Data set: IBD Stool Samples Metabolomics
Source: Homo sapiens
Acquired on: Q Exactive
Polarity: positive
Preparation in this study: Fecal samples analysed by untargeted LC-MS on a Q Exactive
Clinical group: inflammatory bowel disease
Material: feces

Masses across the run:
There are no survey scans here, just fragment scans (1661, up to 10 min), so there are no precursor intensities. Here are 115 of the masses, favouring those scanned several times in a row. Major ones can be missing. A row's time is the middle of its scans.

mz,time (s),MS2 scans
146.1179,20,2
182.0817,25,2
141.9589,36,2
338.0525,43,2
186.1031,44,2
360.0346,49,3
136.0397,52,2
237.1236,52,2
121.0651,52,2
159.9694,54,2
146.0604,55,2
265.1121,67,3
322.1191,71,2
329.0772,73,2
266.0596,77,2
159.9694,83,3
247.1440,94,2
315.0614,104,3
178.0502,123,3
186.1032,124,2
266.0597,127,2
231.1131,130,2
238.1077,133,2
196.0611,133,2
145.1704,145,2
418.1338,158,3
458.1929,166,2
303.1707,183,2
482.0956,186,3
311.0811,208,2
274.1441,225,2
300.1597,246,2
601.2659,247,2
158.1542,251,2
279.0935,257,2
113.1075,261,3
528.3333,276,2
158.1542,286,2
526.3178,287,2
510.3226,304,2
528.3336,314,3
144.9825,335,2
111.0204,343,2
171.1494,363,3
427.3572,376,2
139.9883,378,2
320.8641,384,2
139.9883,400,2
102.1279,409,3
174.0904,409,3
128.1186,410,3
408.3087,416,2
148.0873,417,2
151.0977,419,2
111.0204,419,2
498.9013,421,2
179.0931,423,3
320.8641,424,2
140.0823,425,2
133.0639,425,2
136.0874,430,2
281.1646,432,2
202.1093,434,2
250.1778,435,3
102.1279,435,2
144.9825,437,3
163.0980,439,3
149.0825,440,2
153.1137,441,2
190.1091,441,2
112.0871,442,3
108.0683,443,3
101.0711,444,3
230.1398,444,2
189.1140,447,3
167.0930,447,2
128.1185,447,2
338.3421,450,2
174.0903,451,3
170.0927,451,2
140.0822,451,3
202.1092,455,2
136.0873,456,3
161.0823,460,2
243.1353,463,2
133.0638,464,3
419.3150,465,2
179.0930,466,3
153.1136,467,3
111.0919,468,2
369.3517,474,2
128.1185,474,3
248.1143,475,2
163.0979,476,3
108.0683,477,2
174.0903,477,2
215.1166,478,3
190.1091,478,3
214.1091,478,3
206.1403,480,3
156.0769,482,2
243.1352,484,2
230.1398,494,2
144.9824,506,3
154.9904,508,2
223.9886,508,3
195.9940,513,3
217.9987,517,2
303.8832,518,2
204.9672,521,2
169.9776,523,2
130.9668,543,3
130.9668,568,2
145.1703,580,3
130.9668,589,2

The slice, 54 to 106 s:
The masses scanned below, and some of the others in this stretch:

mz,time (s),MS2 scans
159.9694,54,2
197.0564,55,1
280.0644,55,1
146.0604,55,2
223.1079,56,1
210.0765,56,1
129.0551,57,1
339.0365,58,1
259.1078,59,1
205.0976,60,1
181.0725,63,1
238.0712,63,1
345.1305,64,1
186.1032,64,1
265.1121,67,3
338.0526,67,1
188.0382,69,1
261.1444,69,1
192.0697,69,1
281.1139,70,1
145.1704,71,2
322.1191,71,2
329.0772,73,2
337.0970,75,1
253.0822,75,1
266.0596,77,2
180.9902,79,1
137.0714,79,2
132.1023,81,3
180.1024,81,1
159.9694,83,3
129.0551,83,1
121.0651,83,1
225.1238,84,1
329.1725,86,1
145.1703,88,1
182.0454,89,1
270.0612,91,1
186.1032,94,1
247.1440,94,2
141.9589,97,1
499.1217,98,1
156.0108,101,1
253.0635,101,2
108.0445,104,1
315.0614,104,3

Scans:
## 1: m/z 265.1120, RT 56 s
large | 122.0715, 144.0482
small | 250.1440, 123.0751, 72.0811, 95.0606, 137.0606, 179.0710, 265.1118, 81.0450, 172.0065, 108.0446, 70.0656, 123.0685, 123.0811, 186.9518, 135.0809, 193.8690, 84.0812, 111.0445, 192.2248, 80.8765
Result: Composition C12H17N4OS+; not identified further. (p = 1.00). Likely class: Diazines.
Assigned peaks:
265.1118 C12H17N4OS+ precursor
144.0482 C6H10NOS+
122.0715 C6H8N3+
95.0606 C5H7N2+
72.0811 C4H10N+

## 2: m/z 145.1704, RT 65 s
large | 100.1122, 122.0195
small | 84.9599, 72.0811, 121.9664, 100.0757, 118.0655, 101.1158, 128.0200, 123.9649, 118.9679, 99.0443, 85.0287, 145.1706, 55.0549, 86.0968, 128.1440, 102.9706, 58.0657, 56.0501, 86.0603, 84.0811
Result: Ion C8H21N2+, likely [M+H]+ of C8H20N2; structure open. (p = 0.92). Likely class: Organonitrogen compounds.
Assigned peaks:
145.1706 C8H21N2+ precursor
128.1440 C8H18N+ (loss of NH3)
100.1122 C6H14N+ (loss of C2H7N)
86.0968 C5H12N+ (loss of C3H9N)
72.0811 C4H10N+ (loss of C4H11N)
58.0657 C3H8N+ (loss of C5H13N)
56.0501 C3H6N+
55.0549 C4H7+

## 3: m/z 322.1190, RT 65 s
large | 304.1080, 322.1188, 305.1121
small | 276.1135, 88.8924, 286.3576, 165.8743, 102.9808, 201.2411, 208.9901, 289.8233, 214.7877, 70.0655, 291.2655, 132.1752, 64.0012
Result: Ion C18H16N3O3+, likely [M+H]+ of C18H15N3O3; structure open. A better scan would help confirm this. (p = 0.81).
Assigned peaks:
322.1188 C18H16N3O3+ precursor
304.1080 C18H14N3O2+ (loss of H2O)
276.1135 C17H14N3O+ (loss of CH2O2)
Possible structures for C18H15N3O3 [M+H]+ (probability):
Brevianamide M, O=C1NC(O)c2nc3ccccc3c(=O)n2C1Cc1ccccc1, p=45%
O=C1C2=C(C3=NCCc4c[nH]c1c43)C1(C=CC(=O)C3OC31)CCN2 (in silico), p=4%
other, p=51%

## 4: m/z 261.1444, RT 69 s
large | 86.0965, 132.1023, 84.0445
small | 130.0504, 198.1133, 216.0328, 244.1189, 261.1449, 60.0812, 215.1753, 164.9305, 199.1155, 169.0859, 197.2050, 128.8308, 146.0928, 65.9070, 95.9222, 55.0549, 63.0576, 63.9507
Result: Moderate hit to gamma-Glutamylleucine, NC(CCC(=O)NC(CC(C)C)C(=O)O)C(=O)O; C11H20N2O5 as [M+H]+. The formula is firmer than the structure. Compound class: Carboxylic acids and derivatives.
Assigned peaks:
261.1449 C11H21N2O5+ precursor
244.1189 C11H18NO5+ (loss of NH3)
198.1133 C10H16NO3+ (loss of CH5NO2)
169.0859 C9H13O3+ (loss of C2H8N2O2)
132.1023 C6H14NO2+
130.0504 C5H8NO3+
86.0965 C5H12N+
84.0445 C4H6NO+

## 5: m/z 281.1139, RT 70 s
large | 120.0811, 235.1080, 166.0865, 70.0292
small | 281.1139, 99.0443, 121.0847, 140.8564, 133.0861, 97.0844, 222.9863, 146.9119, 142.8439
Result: Tentatively beta-aspartyl-phenylalanine, NC(CC(=O)NC(Cc1ccccc1)C(=O)O)C(=O)O (C13H16N2O5, [M+H]+). (p = 0.59).
Assigned peaks:
281.1139 C13H17N2O5+ precursor
235.1080 C12H15N2O3+ (loss of CH2O2)
166.0865 C9H12NO2+
133.0861 C6H13O3+
120.0811 C8H10N+
99.0443 C5H7O2+
70.0292 C3H4NO+
Possible structures for C13H16N2O5 [M+H]+ (probability):
beta-aspartyl-phenylalanine, NC(CC(=O)NC(Cc1ccccc1)C(=O)O)C(=O)O, p=59%
Asp-Phe, NC(CC(=O)O)C(=O)NC(Cc1ccccc1)C(=O)O, p=5%
other, p=36%

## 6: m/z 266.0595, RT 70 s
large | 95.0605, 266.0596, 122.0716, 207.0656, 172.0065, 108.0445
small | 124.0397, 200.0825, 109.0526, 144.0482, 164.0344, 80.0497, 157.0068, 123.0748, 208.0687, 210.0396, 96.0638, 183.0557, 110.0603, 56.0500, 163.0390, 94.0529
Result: [M+H]+ of C11H11N3O3S; a weak lead is 3-amino-4-hydroxy-N-pyridin-2-ylbenzenesulfonamide, Nc1cc(S(=O)(=O)Nc2ccccn2)ccc1O or something close to it. (p = 0.50).
Assigned peaks:
266.0596 C11H12N3O3S+ precursor
200.0825 C11H10N3O+ (loss of H2O2S)
172.0065 C6H6NO3S+ (loss of C5H6N2)
164.0344 C8H6NO3+
157.0068 C5H5N2O2S+
124.0397 C6H6NO2+
122.0716 C6H8N3+
109.0526 C6H7NO+•
108.0445 C6H6NO+
95.0605 C5H7N2+
80.0497 C5H6N+

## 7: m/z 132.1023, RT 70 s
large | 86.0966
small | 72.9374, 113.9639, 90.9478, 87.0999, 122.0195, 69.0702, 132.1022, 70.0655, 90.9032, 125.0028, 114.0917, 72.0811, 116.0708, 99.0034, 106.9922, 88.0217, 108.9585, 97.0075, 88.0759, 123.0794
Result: Ion C6H14NO2+, likely [M+H]+ of C6H13NO2; structure open. (p = 0.99). Likely class: Carboxylic acids and derivatives.
Assigned peaks:
132.1022 C6H14NO2+ precursor
86.0966 C5H12N+ (loss of CH2O2)
69.0702 C5H9+ (loss of CH5NO2)
Possible structures for C6H13NO2 [M+H]+ (probability):
Leucine, CC(C)CC(N)C(=O)O, p=29%
Isoleucine, CCC(C)C(N)C(=O)O, p=12%
Norleucine, CCCCC(N)C(=O)O, p=5%
other, p=54%

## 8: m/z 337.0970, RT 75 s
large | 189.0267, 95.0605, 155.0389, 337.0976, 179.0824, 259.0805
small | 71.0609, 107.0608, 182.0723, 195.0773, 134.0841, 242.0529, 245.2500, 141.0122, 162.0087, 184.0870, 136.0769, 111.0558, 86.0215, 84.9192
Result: Small ions: 111.0558 C5H7N2O+, 107.0608 C6H7N2+, 95.0605 C5H7N2+, 71.0609 C3H7N2+.

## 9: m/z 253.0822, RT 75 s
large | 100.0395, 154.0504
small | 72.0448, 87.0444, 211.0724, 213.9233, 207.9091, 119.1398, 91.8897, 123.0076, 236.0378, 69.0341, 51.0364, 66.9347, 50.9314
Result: Ion C11H13N2O5+, likely [M+H]+ of C11H12N2O5; structure open. (p = 0.96).
Assigned peaks:
211.0724 C9H11N2O4+ (loss of C2H2O)
154.0504 C7H8NO3+ (loss of C4H5NO2)
100.0395 C4H6NO2+
87.0444 C4H7O2+
72.0448 C3H6NO+
69.0341 C4H5O+
Possible structures for C11H12N2O5 [M+H]+ (probability):
5-[(2-acetamidoacetyl)amino]-2-hydroxybenzoic acid, CC(=O)NCC(=O)Nc1ccc(O)c(C(=O)O)c1, p=25%
2-[(2-acetamidoacetyl)amino]-5-hydroxybenzoic acid, CC(=O)NCC(=O)Nc1ccc(O)cc1C(=O)O, p=4%
other, p=71%

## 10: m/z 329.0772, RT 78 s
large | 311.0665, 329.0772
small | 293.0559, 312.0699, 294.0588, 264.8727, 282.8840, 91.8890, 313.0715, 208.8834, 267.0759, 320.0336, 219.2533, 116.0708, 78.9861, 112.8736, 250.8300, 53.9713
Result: Ion C16H13N2O6+, likely [M+H]+ of C16H12N2O6; structure open. (p = 0.94).
Assigned peaks:
329.0772 C16H13N2O6+ precursor
311.0665 C16H11N2O5+ (loss of H2O)
293.0559 C16H9N2O4+ (loss of 2 H2O)
Possible structures for C16H12N2O6 [M+H]+ (probability):
Actinocin, Cc1c2oc3c(C)ccc(C(=O)O)c3nc-2c(C(=O)O)c(N)c1=O, p=16%
O=C(O)c1cccc(N=CC=Nc2cccc(C(=O)O)c2O)c1O, p=10%
O=C(O)c1cc(N=CC=Nc2ccc(O)c(C(=O)O)c2)ccc1O, p=5%
O=C(O)c1ccc(N=CC=Nc2ccc(C(=O)O)c(O)c2)cc1O, p=4%
other, p=65%

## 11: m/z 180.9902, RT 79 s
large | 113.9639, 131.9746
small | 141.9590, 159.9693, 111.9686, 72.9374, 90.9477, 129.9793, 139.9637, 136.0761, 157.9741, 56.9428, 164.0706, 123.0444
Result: Likely inorganic or metal-containing ion. (p = 0.80)

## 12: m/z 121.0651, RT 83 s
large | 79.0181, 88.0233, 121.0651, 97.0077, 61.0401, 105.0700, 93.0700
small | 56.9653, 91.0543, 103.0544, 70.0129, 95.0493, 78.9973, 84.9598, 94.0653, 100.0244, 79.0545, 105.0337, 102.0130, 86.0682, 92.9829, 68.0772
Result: Composition C8H9O+; not identified further.

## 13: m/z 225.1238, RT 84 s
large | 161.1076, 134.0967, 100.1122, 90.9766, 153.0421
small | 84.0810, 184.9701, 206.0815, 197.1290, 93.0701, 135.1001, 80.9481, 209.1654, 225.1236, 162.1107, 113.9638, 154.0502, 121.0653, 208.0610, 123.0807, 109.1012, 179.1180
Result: Composition C11H17N2O3+; not identified further. (p = 0.94).
Assigned peaks:
225.1236 C11H17N2O3+ precursor
197.1290 C10H17N2O2+ (loss of CO)
179.1180 C10H15N2O+ (loss of CH2O2)
161.1076 C10H13N2+ (loss of CH2O2 + H2O)
154.0502 C7H8NO3+ (loss of C4H9N)
153.0421 C7H7NO3+•
134.0967 C9H12N+ (loss of C2H5NO3)
123.0807 C8H11O+
121.0653 C8H9O+
109.1012 C8H13+
100.1122 C6H14N+
93.0701 C7H9+
84.0810 C5H10N+
Possible structures for C11H16N2O3 [M+H]+ (probability):
2-amino-6-(2-formylpyrrol-1-yl)hexanoic acid, NC(CCCCn1cccc1C=O)C(=O)O, p=10%
other, p=90%

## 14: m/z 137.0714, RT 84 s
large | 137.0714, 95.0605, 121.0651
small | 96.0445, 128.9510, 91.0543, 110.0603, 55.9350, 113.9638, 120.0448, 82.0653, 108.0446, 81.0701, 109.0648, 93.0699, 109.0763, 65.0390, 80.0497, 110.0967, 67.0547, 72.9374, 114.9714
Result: Composition C7H9N2O+; not identified further. (p = 0.91).
Assigned peaks:
137.0714 C7H9N2O+ precursor
120.0448 C7H6NO+ (loss of NH3)
110.0603 C6H8NO+ (loss of HCN)
109.0763 C6H9N2+ (loss of CO)
108.0446 C6H6NO+ (loss of CH3N)
96.0445 C5H6NO+ (loss of C2H3N)
95.0605 C5H7N2+ (loss of C2H2O)
82.0653 C5H8N+ (loss of C2HNO)
81.0701 C6H9+ (loss of CN2O)
80.0497 C5H6N+ (loss of C2H3NO)
67.0547 C5H7+ (loss of C2H2N2O)
65.0390 C5H5+ (loss of C2H4N2O)

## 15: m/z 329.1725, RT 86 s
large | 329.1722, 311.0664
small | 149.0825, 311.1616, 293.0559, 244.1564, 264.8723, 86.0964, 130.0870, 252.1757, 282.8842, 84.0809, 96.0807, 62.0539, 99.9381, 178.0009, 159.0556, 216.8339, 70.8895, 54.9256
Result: Ion formula probably C16H21N6O2+. A better scan would help confirm this.

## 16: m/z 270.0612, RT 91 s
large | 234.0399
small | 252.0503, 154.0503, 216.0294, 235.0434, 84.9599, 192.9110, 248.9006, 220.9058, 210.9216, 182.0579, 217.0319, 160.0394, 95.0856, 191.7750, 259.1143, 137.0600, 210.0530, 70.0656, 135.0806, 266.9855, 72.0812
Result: Ion C11H12NO7+, likely [M+H]+ of C11H11NO7; structure open. (p = 0.96). Likely class: Benzene and substituted derivatives.
Assigned peaks:
252.0503 C11H10NO6+ (loss of H2O)
234.0399 C11H8NO5+ (loss of 2 H2O)
216.0294 C11H6NO4+ (loss of 3 H2O)
160.0394 C9H6NO2+
154.0503 C7H8NO3+
137.0600 C8H9O2+
135.0806 C9H11O+
70.0656 C4H8N+

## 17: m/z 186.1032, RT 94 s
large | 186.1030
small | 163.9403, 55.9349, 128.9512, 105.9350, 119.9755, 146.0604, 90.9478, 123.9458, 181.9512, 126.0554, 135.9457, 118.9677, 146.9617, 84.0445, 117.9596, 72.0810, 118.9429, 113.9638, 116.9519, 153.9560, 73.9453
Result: Small ions: 72.0810 C4H10N+.

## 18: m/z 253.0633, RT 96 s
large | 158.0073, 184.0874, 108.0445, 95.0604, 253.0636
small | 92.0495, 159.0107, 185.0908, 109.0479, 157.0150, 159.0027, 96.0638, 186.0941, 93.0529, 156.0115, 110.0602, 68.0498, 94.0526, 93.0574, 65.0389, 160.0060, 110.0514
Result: Small ions: 108.0445 C6H6NO+, 95.0604 C5H7N2+, 92.0495 C6H6N+.

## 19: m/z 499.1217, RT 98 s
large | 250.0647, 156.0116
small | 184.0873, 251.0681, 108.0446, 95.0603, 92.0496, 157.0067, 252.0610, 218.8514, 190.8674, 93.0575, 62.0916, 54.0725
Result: Composition C22H23N6O4S2+; not identified further. (p = 0.99). Likely class: Benzene and substituted derivatives.
Assigned peaks:
156.0116 C6H6NO2S+
108.0446 C6H6NO+
95.0603 C5H7N2+
92.0496 C6H6N+

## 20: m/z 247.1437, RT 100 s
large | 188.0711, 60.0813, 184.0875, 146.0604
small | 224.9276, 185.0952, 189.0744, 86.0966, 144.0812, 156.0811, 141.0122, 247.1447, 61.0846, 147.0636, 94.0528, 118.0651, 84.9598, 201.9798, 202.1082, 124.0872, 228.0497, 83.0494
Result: Likely Hypaphorine, C[N+](C)(C)C(Cc1c[nH]c2ccccc12)C(=O)O (C14H19N2O2, [M]+). (p = 0.87). Likely class: Carboxylic acids and derivatives.
Assigned peaks:
247.1447 C14H19N2O2+ precursor
188.0711 C11H10NO2+ (loss of C3H9N)
156.0811 C11H10N+ (loss of C3H9NO2)
146.0604 C9H8NO+
144.0812 C10H10N+
86.0966 C5H12N+
60.0813 C3H10N+ protonated trimethylamine
Possible structures for C14H19N2O2 [M]+ (probability):
Hypaphorine, C[N+](C)(C)C(Cc1c[nH]c2ccccc12)C(=O)O, p=87%
other, p=13%

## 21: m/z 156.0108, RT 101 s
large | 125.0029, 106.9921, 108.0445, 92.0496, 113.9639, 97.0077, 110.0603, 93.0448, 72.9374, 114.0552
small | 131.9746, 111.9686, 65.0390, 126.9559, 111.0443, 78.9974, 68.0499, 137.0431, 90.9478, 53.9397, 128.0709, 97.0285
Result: Ion formula probably C6H6NO2S+. Much of the strong signal is not assigned to this ion.

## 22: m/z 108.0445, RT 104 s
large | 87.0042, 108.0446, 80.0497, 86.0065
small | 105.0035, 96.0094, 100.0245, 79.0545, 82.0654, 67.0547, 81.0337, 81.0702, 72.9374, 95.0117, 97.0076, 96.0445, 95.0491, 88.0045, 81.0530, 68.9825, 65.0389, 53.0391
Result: Composition C6H6NO+; not identified further. Possibly formed in the source.

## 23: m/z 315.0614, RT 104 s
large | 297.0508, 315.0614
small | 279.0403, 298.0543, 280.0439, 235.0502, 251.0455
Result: Ion C15H11N2O6+, likely [M+H]+ of C15H10N2O6; structure open. (p = 0.96).
Assigned peaks:
315.0614 C15H11N2O6+ precursor
297.0508 C15H9N2O5+ (loss of H2O)

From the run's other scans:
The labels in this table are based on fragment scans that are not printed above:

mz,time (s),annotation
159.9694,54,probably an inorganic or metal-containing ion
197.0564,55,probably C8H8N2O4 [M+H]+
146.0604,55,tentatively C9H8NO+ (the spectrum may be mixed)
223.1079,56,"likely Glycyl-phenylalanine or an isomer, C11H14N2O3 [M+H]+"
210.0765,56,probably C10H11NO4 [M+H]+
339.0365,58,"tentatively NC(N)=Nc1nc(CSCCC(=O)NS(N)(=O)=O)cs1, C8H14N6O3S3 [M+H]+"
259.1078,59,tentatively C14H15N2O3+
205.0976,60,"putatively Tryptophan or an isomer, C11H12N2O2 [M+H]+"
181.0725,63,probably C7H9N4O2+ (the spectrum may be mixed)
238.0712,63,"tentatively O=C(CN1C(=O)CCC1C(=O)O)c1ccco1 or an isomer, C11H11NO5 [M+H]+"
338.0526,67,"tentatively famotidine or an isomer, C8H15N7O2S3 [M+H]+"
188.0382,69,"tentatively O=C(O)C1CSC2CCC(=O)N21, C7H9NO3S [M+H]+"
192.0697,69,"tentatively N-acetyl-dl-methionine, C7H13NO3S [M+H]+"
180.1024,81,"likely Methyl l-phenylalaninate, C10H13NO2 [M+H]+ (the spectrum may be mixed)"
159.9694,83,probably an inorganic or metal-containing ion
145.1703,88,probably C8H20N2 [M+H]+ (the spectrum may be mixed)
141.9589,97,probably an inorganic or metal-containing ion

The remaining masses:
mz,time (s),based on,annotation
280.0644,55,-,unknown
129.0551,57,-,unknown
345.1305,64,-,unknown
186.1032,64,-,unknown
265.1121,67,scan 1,C12H17N4OS+
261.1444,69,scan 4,"tentatively gamma-Glutamylleucine or an isomer, C11H20N2O5 [M+H]+"
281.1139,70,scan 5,"tentatively beta-aspartyl-phenylalanine, C13H16N2O5 [M+H]+"
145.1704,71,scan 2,probably C8H20N2 [M+H]+
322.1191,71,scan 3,probably C18H15N3O3 [M+H]+
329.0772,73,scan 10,probably C16H12N2O6 [M+H]+
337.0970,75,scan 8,unknown
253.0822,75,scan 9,probably C11H12N2O5 [M+H]+
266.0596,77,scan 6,"tentatively 3-amino-4-hydroxy-N-pyridin-2-ylbenzenesulfonamide or an isomer, C11H11N3O3S [M+H]+"
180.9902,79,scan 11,probably an inorganic or metal-containing ion
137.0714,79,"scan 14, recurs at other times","C7H9N2O+ (perhaps background, or a peak's tail)"
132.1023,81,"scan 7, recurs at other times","probably C6H13NO2 [M+H]+ (perhaps background, or a peak's tail)"
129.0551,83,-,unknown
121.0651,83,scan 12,probably C8H9O+
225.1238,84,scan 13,C11H17N2O3+
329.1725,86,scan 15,tentatively C16H21N6O2+
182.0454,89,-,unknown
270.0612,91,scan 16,probably C11H11NO7 [M+H]+
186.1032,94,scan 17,unknown
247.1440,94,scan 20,"likely Hypaphorine, C14H19N2O2 [M]+"
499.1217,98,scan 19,C22H23N6O4S2+
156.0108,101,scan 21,tentatively C6H6NO2S+ (the spectrum may be mixed)
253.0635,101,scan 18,unknown
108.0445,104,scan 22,probably C6H6NO+
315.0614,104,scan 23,probably C15H10N2O6 [M+H]+